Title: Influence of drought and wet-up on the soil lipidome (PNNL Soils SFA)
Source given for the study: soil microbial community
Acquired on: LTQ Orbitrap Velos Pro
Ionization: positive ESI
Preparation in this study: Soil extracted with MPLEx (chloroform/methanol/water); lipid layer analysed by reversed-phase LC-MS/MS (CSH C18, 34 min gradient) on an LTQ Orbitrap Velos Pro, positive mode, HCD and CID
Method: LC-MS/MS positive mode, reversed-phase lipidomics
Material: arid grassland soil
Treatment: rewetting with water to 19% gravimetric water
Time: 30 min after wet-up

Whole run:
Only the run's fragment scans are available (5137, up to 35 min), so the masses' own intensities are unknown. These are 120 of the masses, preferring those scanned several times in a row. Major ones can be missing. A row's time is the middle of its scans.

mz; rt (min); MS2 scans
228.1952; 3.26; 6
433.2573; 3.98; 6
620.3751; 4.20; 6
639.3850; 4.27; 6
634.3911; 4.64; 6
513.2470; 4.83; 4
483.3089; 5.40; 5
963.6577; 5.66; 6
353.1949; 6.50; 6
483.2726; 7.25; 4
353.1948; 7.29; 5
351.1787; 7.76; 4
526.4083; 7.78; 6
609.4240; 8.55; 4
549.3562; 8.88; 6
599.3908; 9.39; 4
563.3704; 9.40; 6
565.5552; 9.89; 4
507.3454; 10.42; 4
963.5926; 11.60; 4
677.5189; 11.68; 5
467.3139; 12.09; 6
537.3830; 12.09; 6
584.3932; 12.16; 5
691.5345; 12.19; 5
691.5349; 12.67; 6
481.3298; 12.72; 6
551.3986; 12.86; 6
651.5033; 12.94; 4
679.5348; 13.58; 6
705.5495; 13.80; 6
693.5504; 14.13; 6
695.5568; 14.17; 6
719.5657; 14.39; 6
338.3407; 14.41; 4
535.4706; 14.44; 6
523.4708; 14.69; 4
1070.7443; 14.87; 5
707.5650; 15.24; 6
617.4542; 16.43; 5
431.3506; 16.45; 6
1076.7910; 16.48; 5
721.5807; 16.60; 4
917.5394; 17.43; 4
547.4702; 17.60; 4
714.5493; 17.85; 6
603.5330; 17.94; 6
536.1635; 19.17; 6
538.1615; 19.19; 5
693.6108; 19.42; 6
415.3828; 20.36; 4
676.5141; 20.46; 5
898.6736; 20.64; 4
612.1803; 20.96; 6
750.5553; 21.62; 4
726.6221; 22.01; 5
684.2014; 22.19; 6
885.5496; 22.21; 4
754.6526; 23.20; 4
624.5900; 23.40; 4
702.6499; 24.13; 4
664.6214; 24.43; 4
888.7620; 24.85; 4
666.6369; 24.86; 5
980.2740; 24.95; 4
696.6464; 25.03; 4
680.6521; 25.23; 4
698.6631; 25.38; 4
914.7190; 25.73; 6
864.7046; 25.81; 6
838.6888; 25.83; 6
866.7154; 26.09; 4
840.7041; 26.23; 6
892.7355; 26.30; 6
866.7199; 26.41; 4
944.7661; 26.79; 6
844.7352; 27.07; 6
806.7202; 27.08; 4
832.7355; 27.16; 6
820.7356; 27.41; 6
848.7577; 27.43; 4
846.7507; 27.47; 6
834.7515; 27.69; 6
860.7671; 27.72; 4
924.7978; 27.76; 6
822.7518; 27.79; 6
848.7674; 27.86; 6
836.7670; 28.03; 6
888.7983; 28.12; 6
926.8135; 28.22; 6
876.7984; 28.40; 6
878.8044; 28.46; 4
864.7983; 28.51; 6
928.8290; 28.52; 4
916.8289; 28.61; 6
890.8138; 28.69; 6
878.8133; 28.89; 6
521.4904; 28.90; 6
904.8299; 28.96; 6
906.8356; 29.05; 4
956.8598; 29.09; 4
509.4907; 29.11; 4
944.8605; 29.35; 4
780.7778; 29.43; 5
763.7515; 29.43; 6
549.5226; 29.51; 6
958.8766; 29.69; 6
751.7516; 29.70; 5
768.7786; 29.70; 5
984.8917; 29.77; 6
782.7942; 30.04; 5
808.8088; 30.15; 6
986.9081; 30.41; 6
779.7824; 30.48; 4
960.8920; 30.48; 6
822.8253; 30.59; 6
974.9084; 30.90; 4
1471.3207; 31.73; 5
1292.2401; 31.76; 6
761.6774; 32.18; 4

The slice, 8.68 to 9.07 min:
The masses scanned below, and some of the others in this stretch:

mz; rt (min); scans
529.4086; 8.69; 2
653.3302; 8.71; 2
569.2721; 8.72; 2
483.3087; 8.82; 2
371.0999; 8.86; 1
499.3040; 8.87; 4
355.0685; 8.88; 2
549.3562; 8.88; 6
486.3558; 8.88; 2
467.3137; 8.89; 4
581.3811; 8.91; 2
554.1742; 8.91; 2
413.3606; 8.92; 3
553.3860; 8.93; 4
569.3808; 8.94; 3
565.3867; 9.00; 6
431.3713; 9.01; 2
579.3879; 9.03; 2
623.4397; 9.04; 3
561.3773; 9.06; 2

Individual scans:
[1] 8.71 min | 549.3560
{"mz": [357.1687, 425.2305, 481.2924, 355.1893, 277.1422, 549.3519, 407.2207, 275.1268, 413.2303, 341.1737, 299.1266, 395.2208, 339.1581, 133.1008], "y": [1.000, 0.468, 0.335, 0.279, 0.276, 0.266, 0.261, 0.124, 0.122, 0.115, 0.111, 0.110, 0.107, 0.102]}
Tentative composition C36H45N4O+. A better scan would help confirm this. Confidence 0.72.
Peak assignments: 133.1008: C10H13+ | 275.1268: C17H15N4+ | 299.1266: C19H15N4+ | 339.1581: C22H19N4+ | 341.1737: C22H21N4+ | 355.1893: C23H23N4+ | 357.1687: C22H21N4O+ | 395.2208: C26H27N4+ | 407.2207: C27H27N4+ | 413.2303: C26H29N4O+ | 425.2305: C27H29N4O+ | 481.2924: C31H37N4O+ loss of C5H8 | 549.3519: precursor

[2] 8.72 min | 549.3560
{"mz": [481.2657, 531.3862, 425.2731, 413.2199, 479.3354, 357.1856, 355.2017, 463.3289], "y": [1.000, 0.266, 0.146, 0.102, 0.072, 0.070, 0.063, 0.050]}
Tentative composition C36H45N4O+. A better scan would help confirm this. Much of the strong signal is not assigned to this ion.

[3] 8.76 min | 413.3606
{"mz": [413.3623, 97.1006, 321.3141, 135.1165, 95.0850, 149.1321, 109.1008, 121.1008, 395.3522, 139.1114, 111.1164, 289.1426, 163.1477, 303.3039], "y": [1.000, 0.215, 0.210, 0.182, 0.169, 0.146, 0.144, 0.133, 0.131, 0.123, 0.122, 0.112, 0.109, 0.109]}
[M+H]+ of MG 22:1, C25H48O4. Confidence 0.92.
Peak assignments: 95.0850: C7H11+ | 97.1006: C7H13+ | 109.1008: C8H13+ | 111.1164: C8H15+ | 121.1008: C9H13+ | 135.1165: C10H15+ | 139.1114: C9H15O+ | 149.1321: C11H17+ | 163.1477: C12H19+ | 303.3039: C22H39+ | 321.3141: C22H41O+ loss of C3H8O3 | 395.3522: C25H47O3+ loss of H2O | 413.3623: precursor

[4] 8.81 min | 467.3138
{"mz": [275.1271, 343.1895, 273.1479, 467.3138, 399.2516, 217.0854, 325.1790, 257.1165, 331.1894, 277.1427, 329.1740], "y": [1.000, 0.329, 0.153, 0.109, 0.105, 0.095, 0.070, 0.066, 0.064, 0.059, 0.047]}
C30H43O4+; most likely C30H42O4 as [M+H]+. No structure assigned. Confidence 0.77.
Candidates for C30H42O4 [M+H]+, with the chance of each: CC(C)=CCC1CC2(CC=C(C)C)C(=O)C(C(=O)C(C)C)(C(=O)C3=C2OC(C)(C)C=C3)C1(C)C (in silico) (0.12) | CC(C)=CCC1CC2(C)C(=O)C(C(=O)C(C)C)(C(=O)C3=C2OC(C)(C)C=C3)C1(C)CC=C(C)C (0.04) | none of these (0.84)
Peak assignments: 217.0854: C13H13O3+ | 257.1165: C16H17O3+ | 273.1479: C17H21O3+ | 275.1271: C16H19O4+ | 277.1427: C16H21O4+ | 325.1790: C21H25O3+ | 329.1740: C20H25O4+ | 331.1894: C20H27O4+ | 343.1895: C21H27O4+ | 399.2516: C25H35O4+ loss of C5H8 | 467.3138: precursor

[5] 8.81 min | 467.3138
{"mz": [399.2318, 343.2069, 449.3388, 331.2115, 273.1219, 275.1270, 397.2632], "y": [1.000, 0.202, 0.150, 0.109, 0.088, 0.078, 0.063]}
The ion is C30H43O4+. A better scan would help confirm this. Much of the strong signal is not assigned to this ion.

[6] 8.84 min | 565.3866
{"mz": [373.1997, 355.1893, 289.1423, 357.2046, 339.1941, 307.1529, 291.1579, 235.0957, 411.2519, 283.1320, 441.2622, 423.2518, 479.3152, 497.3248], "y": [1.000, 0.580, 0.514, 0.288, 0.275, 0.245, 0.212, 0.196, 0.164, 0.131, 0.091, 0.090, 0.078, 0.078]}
Tentative composition C36H53O5+. Confidence 0.88.
Peak assignments: 235.0957: C13H15O4+ | 283.1320: C18H19O3+ | 289.1423: C17H21O4+ | 291.1579: C17H23O4+ | 307.1529: C17H23O5+ | 339.1941: C22H27O3+ | 355.1893: C22H27O4+ | 357.2046: C22H29O4+ | 373.1997: C22H29O5+ | 411.2519: C26H35O4+ | 423.2518: C27H35O4+ | 441.2622: C27H37O5+ | 479.3152: C31H43O4+ loss of C5H10O | 497.3248: C31H45O5+ loss of C5H8

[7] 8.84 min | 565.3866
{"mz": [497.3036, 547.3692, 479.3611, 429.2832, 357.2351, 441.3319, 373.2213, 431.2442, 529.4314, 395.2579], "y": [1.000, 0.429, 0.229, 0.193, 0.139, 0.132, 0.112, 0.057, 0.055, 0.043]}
Tentative composition C36H53O5+. A better scan would help confirm this. Much of the strong signal is not assigned to this ion.

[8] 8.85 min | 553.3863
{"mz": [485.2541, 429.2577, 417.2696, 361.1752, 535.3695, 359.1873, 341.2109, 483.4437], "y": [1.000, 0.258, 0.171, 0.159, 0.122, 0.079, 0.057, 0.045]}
The ion is C35H53O5+. A better scan would help confirm this. Much of the strong signal is not assigned to this ion.

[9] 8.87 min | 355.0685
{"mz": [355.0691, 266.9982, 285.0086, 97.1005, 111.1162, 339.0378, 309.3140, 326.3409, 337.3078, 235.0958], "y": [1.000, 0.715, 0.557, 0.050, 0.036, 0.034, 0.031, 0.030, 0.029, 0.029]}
Reads as siloxane background ion. A better scan would help confirm this. Confidence 0.93.

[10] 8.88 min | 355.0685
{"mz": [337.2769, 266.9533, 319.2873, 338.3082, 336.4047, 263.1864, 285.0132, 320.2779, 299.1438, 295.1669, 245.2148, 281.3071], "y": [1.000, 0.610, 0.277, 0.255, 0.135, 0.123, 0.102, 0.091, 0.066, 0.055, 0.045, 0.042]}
Reads as siloxane background ion. A better scan would help confirm this. Confidence 0.93.

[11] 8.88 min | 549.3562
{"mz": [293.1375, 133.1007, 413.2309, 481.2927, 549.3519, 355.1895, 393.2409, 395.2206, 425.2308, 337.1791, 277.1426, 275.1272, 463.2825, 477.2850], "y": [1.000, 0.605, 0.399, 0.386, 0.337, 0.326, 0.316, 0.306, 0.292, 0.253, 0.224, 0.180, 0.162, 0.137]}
Tentative composition C36H45N4O+. A better scan would help confirm this. Confidence 0.77.
Peak assignments: 133.1007: C10H13+ | 275.1272: C17H15N4+ | 277.1426: C17H17N4+ | 293.1375: C17H17N4O+ | 355.1895: C23H23N4+ | 395.2206: C26H27N4+ | 413.2309: C26H29N4O+ | 425.2308: C27H29N4O+ | 463.2825: C31H35N4+ loss of C5H10O | 481.2927: C31H37N4O+ loss of C5H8 | 549.3519: precursor

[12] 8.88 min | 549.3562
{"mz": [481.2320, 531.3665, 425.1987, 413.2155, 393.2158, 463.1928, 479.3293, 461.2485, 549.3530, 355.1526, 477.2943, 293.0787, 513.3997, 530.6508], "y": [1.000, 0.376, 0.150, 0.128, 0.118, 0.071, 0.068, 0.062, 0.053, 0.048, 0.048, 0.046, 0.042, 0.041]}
Tentative composition C36H45N4O+. A better scan would help confirm this. Much of the strong signal is not assigned to this ion.

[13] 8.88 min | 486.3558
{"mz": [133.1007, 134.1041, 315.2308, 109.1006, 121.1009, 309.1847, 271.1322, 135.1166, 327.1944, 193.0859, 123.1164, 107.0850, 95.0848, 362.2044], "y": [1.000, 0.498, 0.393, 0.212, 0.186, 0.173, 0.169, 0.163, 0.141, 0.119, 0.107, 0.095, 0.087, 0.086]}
C30H48NO4+; most likely C30H44O4 as [M+NH4]+. No structure assigned. Confidence 0.72.
Peak assignments: 95.0848: C7H11+ | 107.0850: C8H11+ | 109.1006: C8H13+ | 121.1009: C9H13+ | 123.1164: C9H15+ | 133.1007: C10H13+ | 135.1166: C10H15+ | 193.0859: C11H13O3+ | 271.1322: C17H19O3+ | 315.2308: C21H31O2+ | 327.1944: C21H27O3+

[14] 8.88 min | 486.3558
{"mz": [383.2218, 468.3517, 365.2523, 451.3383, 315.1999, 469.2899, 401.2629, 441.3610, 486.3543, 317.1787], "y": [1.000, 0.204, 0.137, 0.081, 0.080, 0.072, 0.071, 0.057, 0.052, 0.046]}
Tentative composition C30H48NO4+. A better scan would help confirm this. Much of the strong signal is not assigned to this ion.

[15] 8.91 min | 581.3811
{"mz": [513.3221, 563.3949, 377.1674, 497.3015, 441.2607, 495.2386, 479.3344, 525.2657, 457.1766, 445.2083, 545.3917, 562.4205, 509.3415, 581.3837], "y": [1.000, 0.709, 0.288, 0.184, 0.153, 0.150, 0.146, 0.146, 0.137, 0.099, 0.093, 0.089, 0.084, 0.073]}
Tentative composition C36H53O6+. A better scan would help confirm this.

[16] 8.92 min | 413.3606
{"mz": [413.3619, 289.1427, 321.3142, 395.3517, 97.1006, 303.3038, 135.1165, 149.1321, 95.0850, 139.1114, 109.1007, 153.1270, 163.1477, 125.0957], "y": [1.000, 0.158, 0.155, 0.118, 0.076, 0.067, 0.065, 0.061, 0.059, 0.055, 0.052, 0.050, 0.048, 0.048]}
The ion is C25H49O4+. Confidence 0.99.
Peak assignments: 95.0850: C7H11+ | 97.1006: C7H13+ | 109.1007: C8H13+ | 125.0957: C8H13O+ | 135.1165: C10H15+ | 139.1114: C9H15O+ | 149.1321: C11H17+ | 153.1270: C10H17O+ | 163.1477: C12H19+ | 303.3038: C22H39+ | 321.3142: C22H41O+ loss of C3H8O3 | 395.3517: C25H47O3+ loss of H2O | 413.3619: precursor

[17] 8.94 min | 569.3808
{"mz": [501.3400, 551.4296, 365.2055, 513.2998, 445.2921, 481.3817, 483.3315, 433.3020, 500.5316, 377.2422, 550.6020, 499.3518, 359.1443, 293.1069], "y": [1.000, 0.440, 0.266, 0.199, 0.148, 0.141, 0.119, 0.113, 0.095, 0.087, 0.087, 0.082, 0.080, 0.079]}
The ion is C35H53O6+. A better scan would help confirm this. Much of the strong signal is not assigned to this ion.

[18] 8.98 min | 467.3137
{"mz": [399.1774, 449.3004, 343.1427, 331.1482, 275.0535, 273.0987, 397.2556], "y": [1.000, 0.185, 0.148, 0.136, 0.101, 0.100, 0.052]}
The ion is C30H43O4+. A better scan would help confirm this. Much of the strong signal is not assigned to this ion.

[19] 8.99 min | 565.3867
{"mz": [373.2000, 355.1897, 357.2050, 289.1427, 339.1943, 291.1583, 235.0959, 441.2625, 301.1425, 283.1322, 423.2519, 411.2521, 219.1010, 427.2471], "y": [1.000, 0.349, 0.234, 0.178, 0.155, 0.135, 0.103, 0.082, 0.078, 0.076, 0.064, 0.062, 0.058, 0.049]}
Tentative composition C36H53O5+. Confidence 0.88.
Peak assignments: 219.1010: C13H15O3+ | 235.0959: C13H15O4+ | 283.1322: C18H19O3+ | 289.1427: C17H21O4+ | 291.1583: C17H23O4+ | 301.1425: C18H21O4+ | 339.1943: C22H27O3+ | 355.1897: C22H27O4+ | 357.2050: C22H29O4+ | 373.2000: C22H29O5+ | 411.2521: C26H35O4+ | 423.2519: C27H35O4+ | 427.2471: C26H35O5+ | 441.2625: C27H37O5+

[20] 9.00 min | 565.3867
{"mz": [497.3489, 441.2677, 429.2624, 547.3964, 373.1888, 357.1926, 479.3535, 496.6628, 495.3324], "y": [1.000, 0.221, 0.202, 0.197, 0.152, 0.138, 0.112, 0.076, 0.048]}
Tentative composition C36H53O5+. A better scan would help confirm this. Much of the strong signal is not assigned to this ion.

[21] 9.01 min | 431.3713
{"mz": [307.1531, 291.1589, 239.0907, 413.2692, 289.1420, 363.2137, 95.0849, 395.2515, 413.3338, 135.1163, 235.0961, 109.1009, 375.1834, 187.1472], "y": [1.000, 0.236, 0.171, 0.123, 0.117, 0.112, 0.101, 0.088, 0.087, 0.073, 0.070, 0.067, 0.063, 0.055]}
Tentative composition C25H51O5+. Another ion of the same compound would help confirm this. Much of the strong signal is not assigned to this ion.

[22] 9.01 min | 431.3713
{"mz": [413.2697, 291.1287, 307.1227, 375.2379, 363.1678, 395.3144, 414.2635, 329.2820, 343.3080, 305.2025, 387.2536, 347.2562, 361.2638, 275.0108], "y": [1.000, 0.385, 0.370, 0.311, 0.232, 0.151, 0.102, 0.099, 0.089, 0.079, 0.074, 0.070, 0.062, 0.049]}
Tentative composition C25H51O5+. Another ion of the same compound would help confirm this. Much of the strong signal is not assigned to this ion.

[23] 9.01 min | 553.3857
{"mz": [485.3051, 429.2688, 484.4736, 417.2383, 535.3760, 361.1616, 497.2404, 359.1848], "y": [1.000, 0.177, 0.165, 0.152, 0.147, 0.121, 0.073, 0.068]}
The ion is C35H53O5+. A better scan would help confirm this. Much of the strong signal is not assigned to this ion.

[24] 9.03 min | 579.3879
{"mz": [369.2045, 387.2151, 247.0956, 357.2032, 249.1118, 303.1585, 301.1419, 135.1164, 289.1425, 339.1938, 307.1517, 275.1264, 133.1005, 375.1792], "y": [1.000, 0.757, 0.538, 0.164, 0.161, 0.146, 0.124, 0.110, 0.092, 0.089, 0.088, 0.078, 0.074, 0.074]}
Small ions: 135.1164 C10H15+, 133.1005 C10H13+.

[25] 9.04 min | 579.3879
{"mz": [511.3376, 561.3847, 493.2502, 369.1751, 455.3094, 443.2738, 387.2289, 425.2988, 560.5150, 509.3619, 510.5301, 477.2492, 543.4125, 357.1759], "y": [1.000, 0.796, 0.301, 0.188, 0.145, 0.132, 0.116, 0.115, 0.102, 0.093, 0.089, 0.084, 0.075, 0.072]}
Tentative composition C33H55O8+.

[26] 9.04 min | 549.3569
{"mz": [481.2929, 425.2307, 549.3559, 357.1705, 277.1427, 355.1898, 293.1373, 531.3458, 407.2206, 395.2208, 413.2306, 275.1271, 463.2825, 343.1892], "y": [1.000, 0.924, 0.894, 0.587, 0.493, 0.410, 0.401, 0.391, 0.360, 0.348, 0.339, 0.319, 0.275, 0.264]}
Tentative composition C36H45N4O+. A better scan would help confirm this. Confidence 0.76.
Peak assignments: 275.1271: C17H15N4+ | 277.1427: C17H17N4+ | 293.1373: C17H17N4O+ | 343.1892: C22H23N4+ | 355.1898: C23H23N4+ | 357.1705: C22H21N4O+ | 395.2208: C26H27N4+ | 407.2206: C27H27N4+ | 413.2306: C26H29N4O+ | 425.2307: C27H29N4O+ | 463.2825: C31H35N4+ loss of C5H10O | 481.2929: C31H37N4O+ loss of C5H8 | 531.3458: C36H43N4+ loss of H2O | 549.3559: precursor

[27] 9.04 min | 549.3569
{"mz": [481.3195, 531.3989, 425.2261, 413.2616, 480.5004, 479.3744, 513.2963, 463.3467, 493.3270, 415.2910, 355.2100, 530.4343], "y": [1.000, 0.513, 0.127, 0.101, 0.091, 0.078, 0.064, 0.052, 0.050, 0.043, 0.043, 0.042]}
Tentative composition C36H45N4O+. A better scan would help confirm this. Confidence 0.76.
Peak assignments: 481.3195: C33H41N2O+ loss of C3H4N2

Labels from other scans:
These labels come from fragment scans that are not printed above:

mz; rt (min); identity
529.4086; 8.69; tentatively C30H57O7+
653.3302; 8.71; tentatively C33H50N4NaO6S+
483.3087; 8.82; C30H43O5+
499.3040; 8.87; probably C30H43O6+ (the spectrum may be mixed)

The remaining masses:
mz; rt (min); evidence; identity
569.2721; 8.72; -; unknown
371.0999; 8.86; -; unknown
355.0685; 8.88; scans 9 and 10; probably a siloxane background ion
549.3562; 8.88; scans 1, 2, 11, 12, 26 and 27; tentatively C36H45N4O+
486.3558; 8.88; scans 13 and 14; probably C30H44O4 [M+NH4]+
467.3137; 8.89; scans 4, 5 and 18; probably C30H42O4 [M+H]+
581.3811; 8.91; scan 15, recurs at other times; tentatively C36H53O6+ (perhaps background, or a peak's tail)
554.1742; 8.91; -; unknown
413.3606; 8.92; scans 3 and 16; MG 22:1, C25H48O4 [M+H]+
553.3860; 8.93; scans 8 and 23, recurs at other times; probably C35H53O5+ (the spectrum may be mixed) (perhaps background, or a peak's tail)
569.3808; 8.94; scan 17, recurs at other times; probably C35H53O6+ (the spectrum may be mixed) (perhaps background, or a peak's tail)
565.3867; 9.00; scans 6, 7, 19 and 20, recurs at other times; tentatively C36H53O5+ (perhaps background, or a peak's tail)
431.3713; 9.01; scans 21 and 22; tentatively C25H51O5+ (the spectrum may be mixed)
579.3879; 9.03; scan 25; tentatively C33H55O8+
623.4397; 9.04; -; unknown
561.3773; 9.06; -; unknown